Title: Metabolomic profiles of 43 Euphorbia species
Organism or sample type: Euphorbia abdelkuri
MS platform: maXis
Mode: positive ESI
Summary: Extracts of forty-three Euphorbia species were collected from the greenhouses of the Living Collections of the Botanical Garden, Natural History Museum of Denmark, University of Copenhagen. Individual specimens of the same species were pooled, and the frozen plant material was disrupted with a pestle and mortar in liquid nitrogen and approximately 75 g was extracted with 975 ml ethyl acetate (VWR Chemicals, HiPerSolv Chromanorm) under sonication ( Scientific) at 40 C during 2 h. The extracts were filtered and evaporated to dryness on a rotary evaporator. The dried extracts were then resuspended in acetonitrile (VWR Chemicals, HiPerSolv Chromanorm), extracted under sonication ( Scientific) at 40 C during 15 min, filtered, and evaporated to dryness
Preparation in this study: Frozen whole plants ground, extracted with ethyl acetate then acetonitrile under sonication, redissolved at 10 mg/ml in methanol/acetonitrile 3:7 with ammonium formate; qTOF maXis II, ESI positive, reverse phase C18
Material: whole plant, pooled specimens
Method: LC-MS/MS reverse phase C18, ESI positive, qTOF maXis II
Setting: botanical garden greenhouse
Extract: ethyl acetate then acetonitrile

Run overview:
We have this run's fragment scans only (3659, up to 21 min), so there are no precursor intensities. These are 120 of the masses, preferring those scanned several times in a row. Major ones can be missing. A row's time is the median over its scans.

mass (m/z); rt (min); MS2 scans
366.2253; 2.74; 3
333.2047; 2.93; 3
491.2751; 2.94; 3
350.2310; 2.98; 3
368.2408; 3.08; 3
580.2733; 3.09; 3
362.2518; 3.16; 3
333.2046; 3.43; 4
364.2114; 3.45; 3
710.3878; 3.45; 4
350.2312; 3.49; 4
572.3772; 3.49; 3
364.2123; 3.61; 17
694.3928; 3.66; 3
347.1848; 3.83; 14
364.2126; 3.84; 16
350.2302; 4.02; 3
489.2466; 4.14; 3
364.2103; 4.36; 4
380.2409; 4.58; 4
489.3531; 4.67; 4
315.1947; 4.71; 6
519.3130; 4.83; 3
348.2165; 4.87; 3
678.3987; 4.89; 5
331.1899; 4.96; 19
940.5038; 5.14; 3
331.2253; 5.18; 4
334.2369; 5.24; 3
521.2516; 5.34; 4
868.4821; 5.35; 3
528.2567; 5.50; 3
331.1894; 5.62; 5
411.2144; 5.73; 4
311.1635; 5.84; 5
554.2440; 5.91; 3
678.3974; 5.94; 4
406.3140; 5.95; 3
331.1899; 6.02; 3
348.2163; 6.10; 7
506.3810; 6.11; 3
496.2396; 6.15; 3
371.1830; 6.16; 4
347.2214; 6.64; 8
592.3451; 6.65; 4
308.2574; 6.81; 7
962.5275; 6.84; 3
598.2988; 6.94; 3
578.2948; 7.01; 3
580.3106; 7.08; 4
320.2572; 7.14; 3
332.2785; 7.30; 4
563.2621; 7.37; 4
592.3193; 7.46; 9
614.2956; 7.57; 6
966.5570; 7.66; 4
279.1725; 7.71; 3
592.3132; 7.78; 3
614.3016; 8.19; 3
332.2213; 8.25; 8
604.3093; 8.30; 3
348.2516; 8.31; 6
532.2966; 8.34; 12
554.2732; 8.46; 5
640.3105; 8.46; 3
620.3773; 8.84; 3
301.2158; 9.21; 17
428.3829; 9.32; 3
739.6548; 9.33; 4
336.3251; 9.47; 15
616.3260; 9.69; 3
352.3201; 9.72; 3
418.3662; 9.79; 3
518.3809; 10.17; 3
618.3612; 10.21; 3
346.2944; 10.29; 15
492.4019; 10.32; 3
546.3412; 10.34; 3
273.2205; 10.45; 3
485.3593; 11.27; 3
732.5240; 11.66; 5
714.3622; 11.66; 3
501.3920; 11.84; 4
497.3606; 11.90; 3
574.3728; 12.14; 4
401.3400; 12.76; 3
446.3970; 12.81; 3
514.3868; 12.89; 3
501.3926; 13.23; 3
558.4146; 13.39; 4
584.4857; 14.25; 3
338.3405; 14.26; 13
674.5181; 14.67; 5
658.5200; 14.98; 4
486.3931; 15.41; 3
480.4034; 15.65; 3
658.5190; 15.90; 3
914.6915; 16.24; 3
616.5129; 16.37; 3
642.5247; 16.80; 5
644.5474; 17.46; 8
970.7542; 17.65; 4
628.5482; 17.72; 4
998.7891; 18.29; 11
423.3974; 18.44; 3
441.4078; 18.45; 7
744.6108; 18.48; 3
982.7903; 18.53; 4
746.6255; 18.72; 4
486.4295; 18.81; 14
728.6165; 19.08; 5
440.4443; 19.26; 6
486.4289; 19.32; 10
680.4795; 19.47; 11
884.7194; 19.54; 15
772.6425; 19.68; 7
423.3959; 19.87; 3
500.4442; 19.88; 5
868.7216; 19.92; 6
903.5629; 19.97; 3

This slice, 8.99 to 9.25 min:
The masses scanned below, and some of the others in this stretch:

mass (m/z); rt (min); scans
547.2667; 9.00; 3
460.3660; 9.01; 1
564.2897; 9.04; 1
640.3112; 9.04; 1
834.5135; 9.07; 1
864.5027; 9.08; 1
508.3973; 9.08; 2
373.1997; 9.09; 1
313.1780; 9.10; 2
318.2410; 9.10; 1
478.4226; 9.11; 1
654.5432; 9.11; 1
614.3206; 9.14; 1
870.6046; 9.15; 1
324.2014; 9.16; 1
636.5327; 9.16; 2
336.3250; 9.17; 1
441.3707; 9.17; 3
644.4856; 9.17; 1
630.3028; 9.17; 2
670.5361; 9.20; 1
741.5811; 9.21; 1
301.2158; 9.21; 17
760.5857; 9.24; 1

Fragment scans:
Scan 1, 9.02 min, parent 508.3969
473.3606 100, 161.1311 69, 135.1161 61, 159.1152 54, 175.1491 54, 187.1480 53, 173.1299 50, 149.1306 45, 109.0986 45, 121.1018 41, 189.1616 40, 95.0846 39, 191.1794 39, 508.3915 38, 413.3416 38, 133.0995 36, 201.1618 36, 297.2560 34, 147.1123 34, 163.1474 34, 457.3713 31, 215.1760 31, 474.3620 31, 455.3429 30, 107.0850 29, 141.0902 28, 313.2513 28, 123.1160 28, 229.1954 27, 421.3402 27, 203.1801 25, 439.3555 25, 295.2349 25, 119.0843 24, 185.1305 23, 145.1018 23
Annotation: Composition C30H54NO5+; not identified further. This scan alone may not settle the call.
Peak formulas, by exact mass:
m/z 95.0846 C7H11+
m/z 107.0850 C8H11+
m/z 119.0843 C9H11+
m/z 123.1160 C9H15+
m/z 133.0995 C10H13+
m/z 135.1161 C10H15+
m/z 141.0902 C8H13O2+
m/z 159.1152 C12H15+
m/z 161.1311 C12H17+
m/z 163.1474 C12H19+
m/z 185.1305 C14H17+
m/z 189.1616 C14H21+
m/z 201.1618 C15H21+
m/z 473.3606 C30H49O4+ (loss of H2O + NH3)
m/z 508.3915 precursor

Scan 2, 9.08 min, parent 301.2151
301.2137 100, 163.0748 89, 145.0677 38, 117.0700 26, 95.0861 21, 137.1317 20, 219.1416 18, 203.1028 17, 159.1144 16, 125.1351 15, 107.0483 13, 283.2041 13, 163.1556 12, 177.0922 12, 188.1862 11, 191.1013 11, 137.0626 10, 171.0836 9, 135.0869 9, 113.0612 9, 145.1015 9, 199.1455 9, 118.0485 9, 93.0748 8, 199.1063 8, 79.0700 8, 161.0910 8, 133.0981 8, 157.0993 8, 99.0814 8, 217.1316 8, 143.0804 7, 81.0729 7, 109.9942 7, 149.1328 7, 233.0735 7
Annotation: Likely formula C20H28O2 ([M+H]+, ion C20H29O2+).

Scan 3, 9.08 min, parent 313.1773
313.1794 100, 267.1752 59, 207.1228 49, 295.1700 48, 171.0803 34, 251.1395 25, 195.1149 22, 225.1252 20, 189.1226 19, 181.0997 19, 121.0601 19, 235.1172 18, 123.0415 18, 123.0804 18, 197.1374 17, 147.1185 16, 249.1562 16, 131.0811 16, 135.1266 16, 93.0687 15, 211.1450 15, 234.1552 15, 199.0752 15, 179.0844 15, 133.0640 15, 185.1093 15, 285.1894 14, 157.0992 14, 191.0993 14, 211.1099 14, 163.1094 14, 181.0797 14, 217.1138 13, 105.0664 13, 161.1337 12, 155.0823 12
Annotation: Best ion formula, uncertain: C20H25O3+.

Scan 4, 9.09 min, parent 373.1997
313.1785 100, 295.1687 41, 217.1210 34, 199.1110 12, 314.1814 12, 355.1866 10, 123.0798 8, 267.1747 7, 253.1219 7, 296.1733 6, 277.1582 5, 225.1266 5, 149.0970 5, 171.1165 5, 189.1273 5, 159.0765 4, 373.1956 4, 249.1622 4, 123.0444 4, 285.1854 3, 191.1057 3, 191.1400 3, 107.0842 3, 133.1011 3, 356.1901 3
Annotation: Likely formula C22H28O5 ([M+H]+, ion C22H29O5+).
Peak formulas, by exact mass:
m/z 123.0798 C8H11O+
m/z 171.1165 C13H15+
m/z 199.1110 C14H15O+
m/z 217.1210 C14H17O2+
m/z 225.1266 C16H17O+
m/z 249.1622 C19H21+
m/z 295.1687 C20H23O2+ (loss of C2H6O3)
m/z 313.1785 C20H25O3+ (loss of C2H4O2)
m/z 355.1866 C22H27O4+ (loss of H2O)
m/z 373.1956 precursor

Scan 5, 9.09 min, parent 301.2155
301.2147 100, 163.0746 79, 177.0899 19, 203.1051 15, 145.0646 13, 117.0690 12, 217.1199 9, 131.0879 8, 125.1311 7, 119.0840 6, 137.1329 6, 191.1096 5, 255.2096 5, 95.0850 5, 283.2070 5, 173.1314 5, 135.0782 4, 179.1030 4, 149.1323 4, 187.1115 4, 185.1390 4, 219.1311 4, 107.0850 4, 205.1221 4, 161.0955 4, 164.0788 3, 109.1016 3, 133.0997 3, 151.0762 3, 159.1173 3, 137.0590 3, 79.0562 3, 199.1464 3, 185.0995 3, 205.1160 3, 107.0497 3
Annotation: Likely formula C20H28O2 ([M+H]+, ion C20H29O2+).
Chance of each structure for C20H28O2 [M+H]+:
Jolkinolide E, CC1=C2C=C3CCC4C(C)(C)CCCC4(C)C3CC2OC1=O, p=18%
CC1(C)CCCC2(C)C3CC(C4=CCOC4=O)CC3=CCC12, p=4%
other, p=78%
Peak formulas, by exact mass:
m/z 95.0850 C7H11+
m/z 107.0850 C8H11+
m/z 117.0690 C9H9+
m/z 119.0840 C9H11+
m/z 125.1311 C9H17+
m/z 133.0997 C10H13+
m/z 145.0646 C10H9O+
m/z 161.0955 C11H13O+
m/z 163.0746 C10H11O2+
m/z 173.1314 C13H17+
m/z 177.0899 C11H13O2+
m/z 187.1115 C13H15O+
m/z 203.1051 C13H15O2+ (loss of C7H14)
m/z 217.1199 C14H17O2+ (loss of C6H12)
m/z 255.2096 C19H27+ (loss of CH2O2)
m/z 301.2147 precursor

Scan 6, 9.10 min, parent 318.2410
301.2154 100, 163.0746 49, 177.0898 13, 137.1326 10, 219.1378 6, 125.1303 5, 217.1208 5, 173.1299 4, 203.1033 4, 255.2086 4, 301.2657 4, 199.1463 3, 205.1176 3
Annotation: Composition C20H32NO2+; not identified further.
Peak formulas, by exact mass:
m/z 163.0746 C10H11O2+
m/z 177.0898 C11H13O2+
m/z 217.1208 C14H17O2+
m/z 255.2086 C19H27+ (loss of CH5NO2)
m/z 301.2154 C20H29O2+ (loss of NH3)

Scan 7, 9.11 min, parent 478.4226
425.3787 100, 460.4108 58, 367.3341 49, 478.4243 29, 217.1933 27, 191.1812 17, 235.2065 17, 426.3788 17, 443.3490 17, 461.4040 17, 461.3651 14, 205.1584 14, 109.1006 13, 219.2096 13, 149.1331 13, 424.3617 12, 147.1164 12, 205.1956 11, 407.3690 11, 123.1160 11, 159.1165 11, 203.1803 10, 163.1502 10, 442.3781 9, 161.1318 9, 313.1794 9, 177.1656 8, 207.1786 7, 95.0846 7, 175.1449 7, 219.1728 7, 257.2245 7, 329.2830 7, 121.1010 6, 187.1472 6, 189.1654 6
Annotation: Best ion formula, uncertain: C30H56NO3+. This scan alone may not settle the call.

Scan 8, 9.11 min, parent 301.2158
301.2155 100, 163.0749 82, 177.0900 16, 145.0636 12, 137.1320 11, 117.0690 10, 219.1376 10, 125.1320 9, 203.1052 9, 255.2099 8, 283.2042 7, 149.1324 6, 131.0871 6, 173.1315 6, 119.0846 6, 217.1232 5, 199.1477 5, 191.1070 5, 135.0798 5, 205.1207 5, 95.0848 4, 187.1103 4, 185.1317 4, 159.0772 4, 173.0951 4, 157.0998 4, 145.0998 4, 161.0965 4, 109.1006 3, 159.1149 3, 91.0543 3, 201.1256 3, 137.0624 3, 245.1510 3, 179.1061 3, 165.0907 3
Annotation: Likely formula C20H28O2 ([M+H]+, ion C20H29O2+).
Chance of each structure for C20H28O2 [M+H]+:
Jolkinolide E, CC1=C2C=C3CCC4C(C)(C)CCCC4(C)C3CC2OC1=O, p=18%
CC1(C)CCCC2(C)C3CC(C4=CCOC4=O)CC3=CCC12, p=4%
other, p=78%
Peak formulas, by exact mass:
m/z 91.0543 C7H7+
m/z 95.0848 C7H11+
m/z 109.1006 C8H13+
m/z 117.0690 C9H9+
m/z 119.0846 C9H11+
m/z 125.1320 C9H17+
m/z 135.0798 C9H11O+
m/z 137.1320 C10H17+
m/z 145.0636 C10H9O+
m/z 145.0998 C11H13+
m/z 157.0998 C12H13+
m/z 159.1149 C12H15+
m/z 163.0749 C10H11O2+
m/z 173.0951 C12H13O+
m/z 173.1315 C13H17+
m/z 177.0900 C11H13O2+
m/z 185.1317 C14H17+
m/z 187.1103 C13H15O+
m/z 199.1477 C15H19+
m/z 201.1256 C14H17O+
m/z 203.1052 C13H15O2+ (loss of C7H14)
m/z 205.1207 C13H17O2+ (loss of C7H12)
m/z 255.2099 C19H27+ (loss of CH2O2)
m/z 283.2042 C20H27O+ (loss of H2O)
m/z 301.2155 precursor

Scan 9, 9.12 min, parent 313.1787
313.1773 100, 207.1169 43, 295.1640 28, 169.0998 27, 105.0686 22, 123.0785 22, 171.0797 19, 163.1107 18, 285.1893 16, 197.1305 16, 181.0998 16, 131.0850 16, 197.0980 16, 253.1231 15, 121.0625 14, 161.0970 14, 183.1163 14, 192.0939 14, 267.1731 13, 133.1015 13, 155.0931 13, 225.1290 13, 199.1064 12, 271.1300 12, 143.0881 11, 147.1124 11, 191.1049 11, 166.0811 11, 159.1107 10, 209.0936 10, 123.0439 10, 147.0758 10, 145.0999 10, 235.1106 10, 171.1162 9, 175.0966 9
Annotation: Composition C20H25O3+; not identified further.

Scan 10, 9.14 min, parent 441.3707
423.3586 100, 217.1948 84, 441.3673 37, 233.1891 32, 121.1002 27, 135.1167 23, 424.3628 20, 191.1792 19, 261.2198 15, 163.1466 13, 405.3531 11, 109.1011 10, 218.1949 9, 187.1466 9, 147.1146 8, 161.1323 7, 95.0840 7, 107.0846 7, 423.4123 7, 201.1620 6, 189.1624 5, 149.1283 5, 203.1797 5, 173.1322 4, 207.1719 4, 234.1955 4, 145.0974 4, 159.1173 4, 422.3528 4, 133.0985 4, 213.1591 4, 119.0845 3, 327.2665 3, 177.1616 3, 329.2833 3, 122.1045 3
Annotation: Likely formula C30H48O2 ([M+H]+, ion C30H49O2+).
Peak formulas, by exact mass:
m/z 95.0840 C7H11+
m/z 107.0846 C8H11+
m/z 109.1011 C8H13+
m/z 135.1167 C10H15+
m/z 161.1323 C12H17+
m/z 163.1466 C12H19+
m/z 173.1322 C13H17+
m/z 187.1466 C14H19+
m/z 189.1624 C14H21+
m/z 201.1620 C15H21+
m/z 233.1891 C16H25O+
m/z 261.2198 C18H29O+
m/z 423.3586 C30H47O+ (loss of H2O)
m/z 441.3673 precursor

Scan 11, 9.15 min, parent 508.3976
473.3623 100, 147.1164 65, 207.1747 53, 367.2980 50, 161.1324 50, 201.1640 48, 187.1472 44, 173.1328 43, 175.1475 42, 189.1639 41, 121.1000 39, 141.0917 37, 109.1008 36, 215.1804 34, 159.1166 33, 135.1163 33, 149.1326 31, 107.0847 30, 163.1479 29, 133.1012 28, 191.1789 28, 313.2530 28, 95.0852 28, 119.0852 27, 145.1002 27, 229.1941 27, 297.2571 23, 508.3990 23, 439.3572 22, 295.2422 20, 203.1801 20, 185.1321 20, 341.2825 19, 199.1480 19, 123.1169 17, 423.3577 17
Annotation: Likely formula C30H50O5 ([M+NH4]+, ion C30H54NO5+). This scan alone may not settle the call.
Peak formulas, by exact mass:
m/z 95.0852 C7H11+
m/z 107.0847 C8H11+
m/z 109.1008 C8H13+
m/z 119.0852 C9H11+
m/z 123.1169 C9H15+
m/z 133.1012 C10H13+
m/z 135.1163 C10H15+
m/z 145.1002 C11H13+
m/z 147.1164 C11H15+
m/z 159.1166 C12H15+
m/z 161.1324 C12H17+
m/z 163.1479 C12H19+
m/z 175.1475 C13H19+
m/z 185.1321 C14H17+
m/z 187.1472 C14H19+
m/z 229.1941 C17H25+
m/z 508.3990 precursor

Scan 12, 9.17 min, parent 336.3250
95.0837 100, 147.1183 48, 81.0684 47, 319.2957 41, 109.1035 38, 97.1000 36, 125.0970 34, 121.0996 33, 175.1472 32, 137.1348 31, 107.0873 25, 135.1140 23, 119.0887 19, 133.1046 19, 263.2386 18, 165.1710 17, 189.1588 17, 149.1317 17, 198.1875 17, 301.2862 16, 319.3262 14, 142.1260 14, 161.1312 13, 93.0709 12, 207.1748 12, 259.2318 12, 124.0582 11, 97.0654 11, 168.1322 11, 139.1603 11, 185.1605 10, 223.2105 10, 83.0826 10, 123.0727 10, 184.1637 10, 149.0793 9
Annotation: Best ion formula, uncertain: C22H42NO+. Some main peaks are unassigned, so the spectrum may be mixed.

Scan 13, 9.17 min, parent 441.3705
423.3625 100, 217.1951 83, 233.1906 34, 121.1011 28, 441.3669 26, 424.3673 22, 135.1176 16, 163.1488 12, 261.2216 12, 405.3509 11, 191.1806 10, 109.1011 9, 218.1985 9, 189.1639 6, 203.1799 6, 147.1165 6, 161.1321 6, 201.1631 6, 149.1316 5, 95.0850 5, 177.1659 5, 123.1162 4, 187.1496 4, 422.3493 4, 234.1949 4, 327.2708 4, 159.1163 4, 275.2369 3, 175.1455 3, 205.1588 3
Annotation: Best ion formula, uncertain: C30H49O2+. Another ion of the same compound would help confirm this.

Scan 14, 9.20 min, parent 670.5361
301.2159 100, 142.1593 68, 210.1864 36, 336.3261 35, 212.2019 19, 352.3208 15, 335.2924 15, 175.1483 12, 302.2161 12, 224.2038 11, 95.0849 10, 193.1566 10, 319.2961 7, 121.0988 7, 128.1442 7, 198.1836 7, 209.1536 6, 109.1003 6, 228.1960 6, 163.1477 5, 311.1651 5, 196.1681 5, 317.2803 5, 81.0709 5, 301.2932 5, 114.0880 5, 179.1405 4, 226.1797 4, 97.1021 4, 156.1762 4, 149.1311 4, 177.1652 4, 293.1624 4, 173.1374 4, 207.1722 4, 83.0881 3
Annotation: Best ion formula, uncertain: C42H72NO5+.

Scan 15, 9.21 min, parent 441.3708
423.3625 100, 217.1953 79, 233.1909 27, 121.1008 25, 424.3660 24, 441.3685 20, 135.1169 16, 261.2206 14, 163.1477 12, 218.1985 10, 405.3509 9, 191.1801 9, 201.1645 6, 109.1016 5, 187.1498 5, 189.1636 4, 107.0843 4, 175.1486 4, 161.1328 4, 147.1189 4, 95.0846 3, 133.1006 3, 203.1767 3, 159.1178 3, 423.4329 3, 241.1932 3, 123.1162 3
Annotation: Best ion formula, uncertain: C30H49O2+. Another ion of the same compound would help confirm this.

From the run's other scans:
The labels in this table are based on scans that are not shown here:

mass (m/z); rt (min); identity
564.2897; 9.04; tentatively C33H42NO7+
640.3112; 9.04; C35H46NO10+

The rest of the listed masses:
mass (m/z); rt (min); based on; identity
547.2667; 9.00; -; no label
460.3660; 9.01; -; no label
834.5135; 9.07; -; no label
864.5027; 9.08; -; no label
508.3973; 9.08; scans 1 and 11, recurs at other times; probably C30H50O5 [M+NH4]+ (perhaps background, or a peak's tail)
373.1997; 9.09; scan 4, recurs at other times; probably C22H28O5 [M+H]+ (perhaps background, or a peak's tail)
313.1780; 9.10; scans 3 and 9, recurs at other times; tentatively C20H25O3+ (perhaps background, or a peak's tail)
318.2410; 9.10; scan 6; C20H32NO2+
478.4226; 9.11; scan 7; tentatively C30H56NO3+
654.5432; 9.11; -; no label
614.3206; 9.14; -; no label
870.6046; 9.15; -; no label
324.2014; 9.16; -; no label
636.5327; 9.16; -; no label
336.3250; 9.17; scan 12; tentatively C22H42NO+ (the spectrum may be mixed)
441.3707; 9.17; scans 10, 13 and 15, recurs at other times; probably C30H48O2 [M+H]+ (perhaps background, or a peak's tail)
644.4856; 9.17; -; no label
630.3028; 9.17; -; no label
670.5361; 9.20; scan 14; tentatively C42H72NO5+
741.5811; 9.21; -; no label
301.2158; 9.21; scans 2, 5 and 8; probably C20H28O2 [M+H]+
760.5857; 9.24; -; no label